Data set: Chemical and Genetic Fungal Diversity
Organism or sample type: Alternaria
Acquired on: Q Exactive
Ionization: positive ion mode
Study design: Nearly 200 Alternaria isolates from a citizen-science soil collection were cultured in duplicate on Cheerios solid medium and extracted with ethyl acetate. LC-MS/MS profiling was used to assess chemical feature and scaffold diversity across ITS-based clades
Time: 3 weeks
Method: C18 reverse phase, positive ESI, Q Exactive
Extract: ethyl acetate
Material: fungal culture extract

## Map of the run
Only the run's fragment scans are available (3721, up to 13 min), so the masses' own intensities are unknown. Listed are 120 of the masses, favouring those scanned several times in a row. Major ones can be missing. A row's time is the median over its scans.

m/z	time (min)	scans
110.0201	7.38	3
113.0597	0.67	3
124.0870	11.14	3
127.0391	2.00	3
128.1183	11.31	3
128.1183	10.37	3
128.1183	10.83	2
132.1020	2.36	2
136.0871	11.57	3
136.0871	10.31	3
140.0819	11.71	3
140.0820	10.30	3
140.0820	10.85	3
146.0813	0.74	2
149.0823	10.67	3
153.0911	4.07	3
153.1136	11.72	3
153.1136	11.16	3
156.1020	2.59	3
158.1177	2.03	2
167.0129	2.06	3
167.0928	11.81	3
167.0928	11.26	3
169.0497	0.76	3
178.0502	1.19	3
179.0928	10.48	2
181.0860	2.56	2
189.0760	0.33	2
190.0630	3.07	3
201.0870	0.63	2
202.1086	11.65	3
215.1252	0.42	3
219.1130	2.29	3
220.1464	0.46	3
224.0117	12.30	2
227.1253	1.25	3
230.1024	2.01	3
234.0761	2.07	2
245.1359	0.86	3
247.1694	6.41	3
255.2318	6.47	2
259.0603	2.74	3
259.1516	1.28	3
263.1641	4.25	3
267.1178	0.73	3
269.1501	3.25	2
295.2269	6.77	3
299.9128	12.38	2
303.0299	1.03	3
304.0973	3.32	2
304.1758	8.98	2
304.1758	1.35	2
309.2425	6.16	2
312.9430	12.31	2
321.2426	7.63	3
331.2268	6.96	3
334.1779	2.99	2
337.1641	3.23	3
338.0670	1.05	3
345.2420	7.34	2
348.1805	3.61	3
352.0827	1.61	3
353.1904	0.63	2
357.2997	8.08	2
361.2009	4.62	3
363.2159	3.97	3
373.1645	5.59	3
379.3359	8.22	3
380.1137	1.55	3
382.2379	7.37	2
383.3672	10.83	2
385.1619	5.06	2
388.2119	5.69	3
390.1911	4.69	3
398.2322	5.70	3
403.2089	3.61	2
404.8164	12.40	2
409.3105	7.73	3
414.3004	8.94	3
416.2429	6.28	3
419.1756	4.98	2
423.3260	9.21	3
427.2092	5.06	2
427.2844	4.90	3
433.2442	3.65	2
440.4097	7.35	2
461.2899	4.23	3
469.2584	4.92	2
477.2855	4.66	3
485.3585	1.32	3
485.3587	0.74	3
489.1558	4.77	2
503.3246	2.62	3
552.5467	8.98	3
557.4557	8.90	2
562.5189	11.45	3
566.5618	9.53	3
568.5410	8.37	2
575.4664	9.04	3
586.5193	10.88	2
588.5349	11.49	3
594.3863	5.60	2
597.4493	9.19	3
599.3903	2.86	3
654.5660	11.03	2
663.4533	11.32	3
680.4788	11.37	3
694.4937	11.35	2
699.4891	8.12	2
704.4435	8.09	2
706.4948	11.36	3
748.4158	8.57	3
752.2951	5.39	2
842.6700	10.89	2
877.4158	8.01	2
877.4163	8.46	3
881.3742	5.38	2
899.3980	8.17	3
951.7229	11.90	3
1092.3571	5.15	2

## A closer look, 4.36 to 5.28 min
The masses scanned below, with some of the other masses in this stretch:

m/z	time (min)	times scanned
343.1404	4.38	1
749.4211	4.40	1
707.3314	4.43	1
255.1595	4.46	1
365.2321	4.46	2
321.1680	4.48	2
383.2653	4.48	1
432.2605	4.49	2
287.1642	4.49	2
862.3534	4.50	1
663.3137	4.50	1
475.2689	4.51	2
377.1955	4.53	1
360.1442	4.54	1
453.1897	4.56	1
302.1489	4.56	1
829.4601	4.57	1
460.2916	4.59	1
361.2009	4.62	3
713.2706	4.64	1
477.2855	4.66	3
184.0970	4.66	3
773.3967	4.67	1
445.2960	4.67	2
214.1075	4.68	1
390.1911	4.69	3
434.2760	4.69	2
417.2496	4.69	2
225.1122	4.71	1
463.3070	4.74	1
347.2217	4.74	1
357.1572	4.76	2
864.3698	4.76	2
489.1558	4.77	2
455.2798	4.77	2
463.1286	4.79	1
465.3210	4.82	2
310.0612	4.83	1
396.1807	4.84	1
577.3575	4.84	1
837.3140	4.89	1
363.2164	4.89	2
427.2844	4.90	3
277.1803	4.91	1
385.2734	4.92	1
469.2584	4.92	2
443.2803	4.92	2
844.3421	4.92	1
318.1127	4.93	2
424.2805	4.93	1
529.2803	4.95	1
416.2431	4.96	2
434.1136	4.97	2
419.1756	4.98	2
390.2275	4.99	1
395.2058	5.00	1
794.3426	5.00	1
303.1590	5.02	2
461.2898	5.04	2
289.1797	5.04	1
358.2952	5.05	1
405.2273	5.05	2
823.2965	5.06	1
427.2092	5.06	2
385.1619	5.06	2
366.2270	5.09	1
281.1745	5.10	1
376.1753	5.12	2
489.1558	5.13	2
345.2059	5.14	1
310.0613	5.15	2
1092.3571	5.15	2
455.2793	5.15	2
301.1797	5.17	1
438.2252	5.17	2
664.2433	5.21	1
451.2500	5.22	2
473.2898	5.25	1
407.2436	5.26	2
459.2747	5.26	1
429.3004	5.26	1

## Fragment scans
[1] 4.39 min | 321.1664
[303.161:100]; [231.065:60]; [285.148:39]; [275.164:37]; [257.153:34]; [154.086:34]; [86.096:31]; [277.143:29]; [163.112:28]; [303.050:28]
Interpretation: By mass alone: 163.112 C11H15O+, 154.086 C8H12NO2+, 86.096 C5H12N+. Formula: undetermined. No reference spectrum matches.

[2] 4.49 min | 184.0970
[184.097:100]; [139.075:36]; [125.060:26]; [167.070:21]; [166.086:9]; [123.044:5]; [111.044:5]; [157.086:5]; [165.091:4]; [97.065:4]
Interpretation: Likely formula C9H13NO3 ([M+H]+, ion C9H14NO3+). Confidence 0.91.
Chance of each structure for C9H13NO3 [M+H]+:
  0.15 3-Aipta, CC(=O)C1=C(O)C(C(C)C)NC1=O
  0.85 other
Peaks:
  97.065 = C6H9O+ (loss of C3H5NO2)
  111.044 = C6H7O2+ (loss of C3H7NO)
  123.044 = C7H7O2+ (loss of C2H7NO)
  125.060 = C7H9O2+ (loss of C2H5NO)
  139.075 = C8H11O2+ (loss of CH3NO)
  157.086 = C8H13O3+ (loss of HCN)
  166.086 = C9H12NO2+ (loss of H2O)
  167.070 = C9H11O3+ (loss of NH3)
  184.097 = C9H14NO3+ precursor

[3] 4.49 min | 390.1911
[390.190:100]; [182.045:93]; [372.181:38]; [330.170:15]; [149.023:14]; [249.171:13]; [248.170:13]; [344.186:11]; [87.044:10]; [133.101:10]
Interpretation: Likely formula C21H27NO6 ([M+H]+, ion C21H28NO6+). Confidence 0.91.
Peaks:
  87.044 = C4H7O2+
  133.101 = C10H13+
  149.023 = C8H5O3+
  182.045 = C8H8NO4+
  330.170 = C19H24NO4+ (loss of C2H4O2)
  344.186 = C20H26NO4+ (loss of CH2O2)
  372.181 = C21H26NO5+ (loss of H2O)
  390.190 = C21H28NO6+ precursor

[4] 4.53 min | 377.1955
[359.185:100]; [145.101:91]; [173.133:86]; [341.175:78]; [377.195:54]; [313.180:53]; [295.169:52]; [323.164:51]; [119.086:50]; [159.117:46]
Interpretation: Ion formula C21H29O6+; adduct and structure open. Confidence 1.00.
Peaks:
  119.086 = C9H11+
  145.101 = C11H13+
  159.117 = C12H15+
  173.133 = C13H17+
  295.169 = C20H23O2+
  313.180 = C20H25O3+ (loss of CH2O2 + H2O)
  323.164 = C21H23O3+ (loss of 3 H2O)
  341.175 = C21H25O4+ (loss of 2 H2O)
  359.185 = C21H27O5+ (loss of H2O)
  377.195 = C21H29O6+ precursor

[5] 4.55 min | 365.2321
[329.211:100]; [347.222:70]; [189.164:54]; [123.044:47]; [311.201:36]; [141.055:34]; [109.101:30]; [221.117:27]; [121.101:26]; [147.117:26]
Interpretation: Ion formula C21H33O5+; adduct and structure open. Confidence 1.00.
Peaks:
  109.101 = C8H13+
  121.101 = C9H13+
  123.044 = C7H7O2+
  141.055 = C7H9O3+
  147.117 = C11H15+
  189.164 = C14H21+
  221.117 = C13H17O3+
  311.201 = C21H27O2+ (loss of 3 H2O)
  329.211 = C21H29O3+ (loss of 2 H2O)
  347.222 = C21H31O4+ (loss of H2O)

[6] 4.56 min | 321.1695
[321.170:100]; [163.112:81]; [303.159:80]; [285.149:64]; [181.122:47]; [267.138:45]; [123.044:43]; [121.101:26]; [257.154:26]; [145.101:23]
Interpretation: Ion formula C18H25O5+; adduct and structure open. Confidence 1.00.
Peaks:
  121.101 = C9H13+
  123.044 = C7H7O2+
  145.101 = C11H13+
  163.112 = C11H15O+
  181.122 = C11H17O2+
  257.154 = C17H21O2+ (loss of CH2O2 + H2O)
  267.138 = C18H19O2+ (loss of 3 H2O)
  285.149 = C18H21O3+ (loss of 2 H2O)
  303.159 = C18H23O4+ (loss of H2O)
  321.170 = C18H25O5+ precursor

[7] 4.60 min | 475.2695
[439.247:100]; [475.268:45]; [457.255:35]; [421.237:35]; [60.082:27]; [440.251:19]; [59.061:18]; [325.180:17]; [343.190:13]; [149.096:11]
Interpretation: Ion formula C27H39O7+; adduct and structure open. Confidence 0.98.
Peaks:
  149.096 = C10H13O+
  325.180 = C21H25O3+
  343.190 = C21H27O4+
  421.237 = C27H33O4+ (loss of 3 H2O)
  439.247 = C27H35O5+ (loss of 2 H2O)
  475.268 = C27H39O7+ precursor

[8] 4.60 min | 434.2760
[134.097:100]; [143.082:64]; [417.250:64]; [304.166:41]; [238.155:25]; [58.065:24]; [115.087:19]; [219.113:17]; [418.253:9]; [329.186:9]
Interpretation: Likely formula C22H32N4O4 ([M+NH4]+, ion C22H36N5O4+). Confidence 0.99. Likely class: Carboxylic acids and derivatives.
Peaks:
  58.065 = C3H8N+
  115.087 = C5H11N2O+
  134.097 = C9H12N+
  143.082 = C6H11N2O2+
  219.113 = C12H15N2O2+
  238.155 = C12H20N3O2+
  304.166 = C16H22N3O3+
  329.186 = C19H25N2O3+
  417.250 = C22H33N4O4+ (loss of NH3)

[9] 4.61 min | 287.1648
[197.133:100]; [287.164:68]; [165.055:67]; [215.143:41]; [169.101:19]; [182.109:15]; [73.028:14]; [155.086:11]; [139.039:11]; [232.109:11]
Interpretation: Ion formula C18H23O3+; adduct and structure open. Confidence 0.99.
Peaks:
  73.028 = C3H5O2+
  139.039 = C7H7O3+
  155.086 = C12H11+
  165.055 = C9H9O3+
  169.101 = C13H13+
  182.109 = C14H14+•
  197.133 = C15H17+ (loss of C3H6O3)
  215.143 = C15H19O+ (loss of C3H4O2)
  232.109 = C14H16O3+•
  287.164 = C18H23O3+ precursor

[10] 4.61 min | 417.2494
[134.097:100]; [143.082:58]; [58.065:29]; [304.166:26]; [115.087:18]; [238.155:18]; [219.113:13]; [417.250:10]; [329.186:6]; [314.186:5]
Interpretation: Likely formula C22H32N4O4 ([M+H]+, ion C22H33N4O4+). Confidence 1.00. Likely class: Carboxylic acids and derivatives.
Chance of each structure for C22H32N4O4 [M+H]+:
  0.14 CC(C)CC1N=C(O)C(C)N(C)C(=O)CN=C(O)C(Cc2ccccc2)N(C)C1=O
  0.03 CC(C)CC1NC(=O)C(Cc2ccccc2)N(C)C(=O)CNC(=O)C(C)N(C)C1=O (in silico)
  0.83 other
Peaks:
  58.065 = C3H8N+
  115.087 = C5H11N2O+
  134.097 = C9H12N+
  143.082 = C6H11N2O2+
  219.113 = C12H15N2O2+
  238.155 = C12H20N3O2+
  304.166 = C16H22N3O3+
  314.186 = C18H24N3O2+
  329.186 = C19H25N2O3+ (loss of C3H8N2O)
  417.250 = C22H33N4O4+ precursor

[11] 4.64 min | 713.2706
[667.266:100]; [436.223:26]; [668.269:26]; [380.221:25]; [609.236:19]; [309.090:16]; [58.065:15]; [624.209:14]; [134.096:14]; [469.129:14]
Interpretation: Losses from the precursor: CH2O2 to 667.266. By mass alone: 134.096 C9H12N+, 58.065 C3H8N+. Formula: undetermined. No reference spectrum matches.

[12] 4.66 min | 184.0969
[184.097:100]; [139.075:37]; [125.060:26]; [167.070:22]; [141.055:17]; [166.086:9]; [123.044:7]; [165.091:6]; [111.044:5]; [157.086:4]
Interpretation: Ion formula C9H14NO3+; adduct and structure open. Confidence 1.00.
Peaks:
  111.044 = C6H7O2+ (loss of C3H7NO)
  123.044 = C7H7O2+ (loss of C2H7NO)
  125.060 = C7H9O2+ (loss of C2H5NO)
  139.075 = C8H11O2+ (loss of CH3NO)
  141.055 = C7H9O3+ (loss of C2H5N)
  157.086 = C8H13O3+ (loss of HCN)
  166.086 = C9H12NO2+ (loss of H2O)
  167.070 = C9H11O3+ (loss of NH3)
  184.097 = C9H14NO3+ precursor

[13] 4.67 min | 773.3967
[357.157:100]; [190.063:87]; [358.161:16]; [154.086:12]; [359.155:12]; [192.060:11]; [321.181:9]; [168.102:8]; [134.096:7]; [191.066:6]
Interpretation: By mass alone: 168.102 C9H14NO2+, 154.086 C8H12NO2+, 134.096 C9H12N+. Formula: undetermined. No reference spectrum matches.

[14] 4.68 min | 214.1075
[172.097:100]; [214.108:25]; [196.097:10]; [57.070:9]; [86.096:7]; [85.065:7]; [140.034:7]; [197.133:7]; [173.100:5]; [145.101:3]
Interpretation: Ion formula C10H16NO4+; adduct and structure open. Confidence 1.00.
Peaks:
  57.070 = C4H9+
  85.065 = C5H9O+
  86.096 = C5H12N+
  140.034 = C6H6NO3+ (loss of C4H10O)
  172.097 = C8H14NO3+ (loss of C2H2O)
  196.097 = C10H14NO3+ (loss of H2O)
  214.108 = C10H16NO4+ precursor

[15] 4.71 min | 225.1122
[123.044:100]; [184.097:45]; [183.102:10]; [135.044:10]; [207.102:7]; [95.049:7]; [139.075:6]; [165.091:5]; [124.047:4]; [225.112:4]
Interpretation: Likely formula C12H16O4 ([M+H]+, ion C12H17O4+). Confidence 0.95.
Peaks:
  95.049 = C6H7O+
  123.044 = C7H7O2+
  135.044 = C8H7O2+ (loss of C4H10O2)
  139.075 = C8H11O2+ (loss of C4H6O2)
  165.091 = C10H13O2+ (loss of C2H4O2)
  183.102 = C10H15O3+ (loss of C2H2O)
  207.102 = C12H15O3+ (loss of H2O)
  225.112 = C12H17O4+ precursor

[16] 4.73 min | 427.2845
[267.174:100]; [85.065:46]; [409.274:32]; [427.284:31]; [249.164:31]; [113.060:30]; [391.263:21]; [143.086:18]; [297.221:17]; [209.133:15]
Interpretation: Ion formula C27H39O4+; adduct and structure open. Confidence 0.99. Likely class: Steroids and steroid derivatives.
Peaks:
  85.065 = C5H9O+
  113.060 = C6H9O2+
  143.086 = C11H11+
  209.133 = C16H17+
  249.164 = C19H21+
  267.174 = C19H23O+
  297.221 = C21H29O+
  391.263 = C27H35O2+ (loss of 2 H2O)
  409.274 = C27H37O3+ (loss of H2O)
  427.284 = C27H39O4+ precursor

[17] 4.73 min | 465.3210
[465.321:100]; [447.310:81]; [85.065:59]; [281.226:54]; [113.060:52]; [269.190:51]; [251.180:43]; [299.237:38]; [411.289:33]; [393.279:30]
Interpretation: Ion formula C27H45O6+; adduct and structure open. Confidence 0.99.
Peaks:
  85.065 = C5H9O+
  113.060 = C6H9O2+
  251.180 = C19H23+
  299.237 = C21H31O+
  393.279 = C27H37O2+
  411.289 = C27H39O3+ (loss of 3 H2O)
  447.310 = C27H43O5+ (loss of H2O)
  465.321 = C27H45O6+ precursor

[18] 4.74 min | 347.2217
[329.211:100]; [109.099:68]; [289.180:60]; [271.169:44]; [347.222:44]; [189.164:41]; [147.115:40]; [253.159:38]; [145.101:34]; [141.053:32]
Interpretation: Ion formula C21H31O4+; adduct and structure open. Confidence 1.00.
Peaks:
  145.101 = C11H13+
  189.164 = C14H21+
  253.159 = C18H21O+
  271.169 = C18H23O2+ (loss of C3H8O2)
  289.180 = C18H25O3+ (loss of C3H6O)
  329.211 = C21H29O3+ (loss of H2O)
  347.222 = C21H31O4+ precursor

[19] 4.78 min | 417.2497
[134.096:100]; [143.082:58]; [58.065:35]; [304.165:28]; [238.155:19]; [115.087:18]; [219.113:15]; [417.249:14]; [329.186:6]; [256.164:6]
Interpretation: Likely formula C22H32N4O4 ([M+H]+, ion C22H33N4O4+). Confidence 1.00. Likely class: Carboxylic acids and derivatives.
Chance of each structure for C22H32N4O4 [M+H]+:
  0.14 CC(C)CC1N=C(O)C(C)N(C)C(=O)CN=C(O)C(Cc2ccccc2)N(C)C1=O
  0.03 CC(C)CC1NC(=O)C(Cc2ccccc2)N(C)C(=O)CNC(=O)C(C)N(C)C1=O (in silico)
  0.83 other
Peaks:
  58.065 = C3H8N+
  115.087 = C5H11N2O+
  134.096 = C9H12N+
  143.082 = C6H11N2O2+
  219.113 = C12H15N2O2+
  238.155 = C12H20N3O2+
  304.165 = C16H22N3O3+
  329.186 = C19H25N2O3+ (loss of C3H8N2O)
  417.249 = C22H33N4O4+ precursor

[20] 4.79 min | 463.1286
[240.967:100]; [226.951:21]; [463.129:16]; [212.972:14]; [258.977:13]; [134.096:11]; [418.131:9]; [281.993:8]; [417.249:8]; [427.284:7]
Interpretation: By mass alone: 134.096 C9H12N+. Formula: undetermined. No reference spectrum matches.

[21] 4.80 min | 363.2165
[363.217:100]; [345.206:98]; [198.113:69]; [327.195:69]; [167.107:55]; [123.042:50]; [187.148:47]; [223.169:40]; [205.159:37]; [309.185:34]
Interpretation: Likely formula C21H30O5 ([M+H]+, ion C21H31O5+). Confidence 0.94.
Peaks:
  167.107 = C10H15O2+
  187.148 = C14H19+
  205.159 = C14H21O+
  223.169 = C14H23O2+
  309.185 = C21H25O2+ (loss of 3 H2O)
  327.195 = C21H27O3+ (loss of 2 H2O)
  345.206 = C21H29O4+ (loss of H2O)
  363.217 = C21H31O5+ precursor

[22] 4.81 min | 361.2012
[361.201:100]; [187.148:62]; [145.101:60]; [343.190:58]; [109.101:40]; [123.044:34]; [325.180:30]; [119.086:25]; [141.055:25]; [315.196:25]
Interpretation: Ion formula C21H29O5+; adduct and structure open. Confidence 1.00.
Peaks:
  109.101 = C8H13+
  119.086 = C9H11+
  123.044 = C7H7O2+
  141.055 = C7H9O3+
  145.101 = C11H13+
  187.148 = C14H19+
  315.196 = C20H27O3+ (loss of CH2O2)
  325.180 = C21H25O3+ (loss of 2 H2O)
  343.190 = C21H27O4+ (loss of H2O)
  361.201 = C21H29O5+ precursor

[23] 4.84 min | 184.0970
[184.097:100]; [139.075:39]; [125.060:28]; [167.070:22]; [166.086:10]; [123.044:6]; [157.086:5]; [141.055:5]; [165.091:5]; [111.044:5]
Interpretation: Likely formula C9H13NO3 ([M+H]+, ion C9H14NO3+). Confidence 0.90.
Chance of each structure for C9H13NO3 [M+H]+:
  0.15 3-Aipta, CC(=O)C1=C(O)C(C(C)C)NC1=O
  0.85 other
Peaks:
  111.044 = C6H7O2+ (loss of C3H7NO)
  123.044 = C7H7O2+ (loss of C2H7NO)
  125.060 = C7H9O2+ (loss of C2H5NO)
  139.075 = C8H11O2+ (loss of CH3NO)
  141.055 = C7H9O3+ (loss of C2H5N)
  157.086 = C8H13O3+ (loss of HCN)
  166.086 = C9H12NO2+ (loss of H2O)
  167.070 = C9H11O3+ (loss of NH3)
  184.097 = C9H14NO3+ precursor

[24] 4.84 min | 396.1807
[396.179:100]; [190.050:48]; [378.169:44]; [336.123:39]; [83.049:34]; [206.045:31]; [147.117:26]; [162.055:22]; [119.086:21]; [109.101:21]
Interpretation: Likely formula C23H25NO5 ([M+H]+, ion C23H26NO5+). Confidence 0.73.
Peaks:
  83.049 = C5H7O+
  109.101 = C8H13+
  119.086 = C9H11+
  147.117 = C11H15+
  162.055 = C9H8NO2+
  190.050 = C10H8NO3+
  206.045 = C10H8NO4+
  336.123 = C20H18NO4+ (loss of C3H8O)
  396.179 = C23H26NO5+ precursor

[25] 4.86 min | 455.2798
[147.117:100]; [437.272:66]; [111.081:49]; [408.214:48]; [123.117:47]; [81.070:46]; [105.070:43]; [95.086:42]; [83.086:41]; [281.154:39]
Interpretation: Ion formula C28H39O5+; adduct and structure open. Confidence 0.99.
Peaks:
  81.070 = C6H9+
  83.086 = C6H11+
  95.086 = C7H11+
  105.070 = C8H9+
  111.081 = C7H11O+
  123.117 = C9H15+
  147.117 = C11H15+
  281.154 = C19H21O2+

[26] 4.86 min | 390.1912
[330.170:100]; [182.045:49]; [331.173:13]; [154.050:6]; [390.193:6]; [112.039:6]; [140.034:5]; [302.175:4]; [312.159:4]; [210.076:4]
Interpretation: Likely formula C21H27NO6 ([M+H]+, ion C21H28NO6+). Confidence 0.91.
Peaks:
  112.039 = C5H6NO2+
  140.034 = C6H6NO3+
  154.050 = C7H8NO3+
  182.045 = C8H8NO4+
  302.175 = C18H24NO3+ (loss of C3H4O3)
  312.159 = C19H22NO3+ (loss of C2H6O3)
  330.170 = C19H24NO4+ (loss of C2H4O2)
  390.193 = C21H28NO6+ precursor

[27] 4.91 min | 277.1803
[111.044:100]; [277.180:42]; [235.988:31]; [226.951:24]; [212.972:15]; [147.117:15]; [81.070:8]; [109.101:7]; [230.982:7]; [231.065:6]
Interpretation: Likely formula C17H24O3 ([M+H]+, ion C17H25O3+). Confidence 0.77.
Peaks:
  81.070 = C6H9+
  109.101 = C8H13+
  111.044 = C6H7O2+
  147.117 = C11H15+
  277.180 = C17H25O3+ precursor

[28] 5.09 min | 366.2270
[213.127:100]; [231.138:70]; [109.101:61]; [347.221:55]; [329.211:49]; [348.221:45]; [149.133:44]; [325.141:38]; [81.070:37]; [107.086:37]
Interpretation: Likely formula C20H28O5 ([M+NH4]+, ion C20H32NO5+). Confidence 0.94. Likely class: Prenol lipids.
Peaks:
  81.070 = C6H9+
  107.086 = C8H11+
  109.101 = C8H13+
  149.133 = C11H17+
  231.138 = C15H19O2+

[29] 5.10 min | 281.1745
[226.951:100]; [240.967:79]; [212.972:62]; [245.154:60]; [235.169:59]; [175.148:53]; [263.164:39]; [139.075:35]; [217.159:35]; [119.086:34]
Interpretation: Likely formula C16H24O4 ([M+H]+, ion C16H25O4+). Confidence 0.84.
Peaks:
  119.086 = C9H11+
  139.075 = C8H11O2+
  175.148 = C13H19+
  217.159 = C15H21O+ (loss of CH2O2 + H2O)
  235.169 = C15H23O2+ (loss of CH2O2)
  245.154 = C16H21O2+ (loss of 2 H2O)
  263.164 = C16H23O3+ (loss of H2O)

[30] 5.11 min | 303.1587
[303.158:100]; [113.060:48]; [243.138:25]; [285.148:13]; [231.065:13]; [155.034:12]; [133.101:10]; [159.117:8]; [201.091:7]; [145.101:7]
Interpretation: Ion formula C18H23O4+; adduct and structure open. This scan alone may not settle the call. Confidence 0.95.
Peaks:
  113.060 = C6H9O2+
  133.101 = C10H13+
  145.101 = C11H13+
  155.034 = C7H7O4+
  159.117 = C12H15+
  201.091 = C13H13O2+
  231.065 = C13H11O4+ (loss of C5H12)
  243.138 = C16H19O2+ (loss of C2H4O2)
  285.148 = C18H21O3+ (loss of H2O)
  303.158 = C18H23O4+ precursor

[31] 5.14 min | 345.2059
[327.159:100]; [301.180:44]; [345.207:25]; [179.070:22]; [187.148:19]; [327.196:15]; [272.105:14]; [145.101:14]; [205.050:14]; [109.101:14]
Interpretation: Ion formula C21H29O4+; adduct and structure open. This scan alone may not settle the call. Confidence 0.98.
Peaks:
  109.101 = C8H13+
  145.101 = C11H13+
  179.070 = C10H11O3+
  187.148 = C14H19+
  205.050 = C11H9O4+
  301.180 = C19H25O3+ (loss of C2H4O)
  327.196 = C21H27O3+ (loss of H2O)
  345.207 = C21H29O4+ precursor

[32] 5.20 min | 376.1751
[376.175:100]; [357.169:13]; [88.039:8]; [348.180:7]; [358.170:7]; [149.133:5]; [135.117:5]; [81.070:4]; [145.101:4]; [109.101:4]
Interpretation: Likely formula C20H25NO6 ([M+H]+, ion C20H26NO6+). This scan alone may not settle the call. Confidence 0.80.
Peaks:
  81.070 = C6H9+
  88.039 = C3H6NO2+
  109.101 = C8H13+
  135.117 = C10H15+
  145.101 = C11H13+
  149.133 = C11H17+
  348.180 = C19H26NO5+ (loss of CO)
  376.175 = C20H26NO6+ precursor

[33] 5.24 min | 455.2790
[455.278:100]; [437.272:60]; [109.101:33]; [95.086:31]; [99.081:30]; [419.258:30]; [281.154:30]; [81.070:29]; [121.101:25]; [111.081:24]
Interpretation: Ion formula C28H39O5+; adduct and structure open. Confidence 0.99.
Peaks:
  81.070 = C6H9+
  95.086 = C7H11+
  99.081 = C6H11O+
  109.101 = C8H13+
  111.081 = C7H11O+
  121.101 = C9H13+
  281.154 = C19H21O2+
  419.258 = C28H35O3+ (loss of 2 H2O)
  455.278 = C28H39O5+ precursor

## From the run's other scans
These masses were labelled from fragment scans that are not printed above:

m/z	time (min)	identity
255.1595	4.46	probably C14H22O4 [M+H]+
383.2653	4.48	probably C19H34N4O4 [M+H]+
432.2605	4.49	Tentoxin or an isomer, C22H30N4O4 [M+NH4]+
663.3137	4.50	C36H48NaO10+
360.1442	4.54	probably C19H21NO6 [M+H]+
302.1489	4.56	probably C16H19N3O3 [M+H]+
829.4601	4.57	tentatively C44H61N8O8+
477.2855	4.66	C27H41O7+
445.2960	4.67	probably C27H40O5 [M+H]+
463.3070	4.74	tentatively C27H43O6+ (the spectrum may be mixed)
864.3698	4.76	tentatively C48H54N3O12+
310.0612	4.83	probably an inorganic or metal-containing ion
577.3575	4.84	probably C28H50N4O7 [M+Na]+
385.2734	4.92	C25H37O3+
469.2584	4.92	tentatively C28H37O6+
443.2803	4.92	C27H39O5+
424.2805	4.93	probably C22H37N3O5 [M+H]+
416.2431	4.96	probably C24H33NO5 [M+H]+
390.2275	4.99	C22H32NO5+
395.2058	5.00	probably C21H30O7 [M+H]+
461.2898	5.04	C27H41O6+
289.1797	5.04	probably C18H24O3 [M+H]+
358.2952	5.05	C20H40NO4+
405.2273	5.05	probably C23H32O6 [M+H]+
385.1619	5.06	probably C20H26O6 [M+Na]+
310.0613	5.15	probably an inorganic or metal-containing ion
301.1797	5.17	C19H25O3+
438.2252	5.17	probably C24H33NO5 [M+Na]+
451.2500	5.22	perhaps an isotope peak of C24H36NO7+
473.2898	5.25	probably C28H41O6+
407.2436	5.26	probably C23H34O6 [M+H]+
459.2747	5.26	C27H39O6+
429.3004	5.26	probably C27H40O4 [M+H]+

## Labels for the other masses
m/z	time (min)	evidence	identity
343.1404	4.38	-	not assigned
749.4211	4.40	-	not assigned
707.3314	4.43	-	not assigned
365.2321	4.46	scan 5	C21H33O5+
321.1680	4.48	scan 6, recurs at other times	C18H25O5+ (perhaps background, or a peak's tail)
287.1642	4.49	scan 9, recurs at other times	C18H23O3+ (perhaps background, or a peak's tail)
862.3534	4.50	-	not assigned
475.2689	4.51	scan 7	C27H39O7+
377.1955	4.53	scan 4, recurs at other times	C21H29O6+ (perhaps background, or a peak's tail)
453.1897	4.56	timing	probably [M+K]+ of the molecule that gives 432.2605 (Tentoxin or an isomer)
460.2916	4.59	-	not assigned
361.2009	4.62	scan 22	C21H29O5+
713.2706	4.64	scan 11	not assigned
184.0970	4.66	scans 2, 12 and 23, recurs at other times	probably C9H13NO3 [M+H]+ (perhaps background, or a peak's tail)
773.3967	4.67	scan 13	not assigned
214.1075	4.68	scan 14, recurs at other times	C10H16NO4+ (perhaps background, or a peak's tail)
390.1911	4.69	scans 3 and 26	probably C21H27NO6 [M+H]+
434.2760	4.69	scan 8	probably C22H32N4O4 [M+NH4]+
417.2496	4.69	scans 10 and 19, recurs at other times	probably C22H32N4O4 [M+H]+ (perhaps background, or a peak's tail)
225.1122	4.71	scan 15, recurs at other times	probably C12H16O4 [M+H]+ (perhaps background, or a peak's tail)
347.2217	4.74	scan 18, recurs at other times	C21H31O4+ (perhaps background, or a peak's tail)
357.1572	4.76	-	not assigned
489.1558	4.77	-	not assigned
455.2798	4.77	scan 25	C28H39O5+
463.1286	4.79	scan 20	not assigned
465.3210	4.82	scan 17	C27H45O6+
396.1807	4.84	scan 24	probably C23H25NO5 [M+H]+
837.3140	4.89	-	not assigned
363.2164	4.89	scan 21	probably C21H30O5 [M+H]+
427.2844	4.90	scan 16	C27H39O4+
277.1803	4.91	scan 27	probably C17H24O3 [M+H]+
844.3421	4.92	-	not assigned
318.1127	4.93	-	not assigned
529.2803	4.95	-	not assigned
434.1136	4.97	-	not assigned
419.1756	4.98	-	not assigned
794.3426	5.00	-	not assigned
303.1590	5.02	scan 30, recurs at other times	probably C18H23O4+ (perhaps background, or a peak's tail)
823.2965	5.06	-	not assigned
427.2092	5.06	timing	probably [M+Na]+ of the molecule that gives 405.2273 (C23H32O6)
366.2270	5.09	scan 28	probably C20H28O5 [M+NH4]+
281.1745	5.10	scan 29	probably C16H24O4 [M+H]+
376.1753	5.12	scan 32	probably C20H25NO6 [M+H]+
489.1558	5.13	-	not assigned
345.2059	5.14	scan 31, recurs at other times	probably C21H29O4+ (perhaps background, or a peak's tail)
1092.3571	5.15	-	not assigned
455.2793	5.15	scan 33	C28H39O5+
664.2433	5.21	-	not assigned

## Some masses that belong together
- At 4.49 min, 2 masses probably come from one molecule, Tentoxin or an isomer (C22H30N4O4): 432.2605 [M+NH4]+ and 453.1897 [M+K]+.
- At 5.05 min, 2 masses probably come from one molecule, C23H32O6: 405.2273 [M+H]+ and 427.2092 [M+Na]+.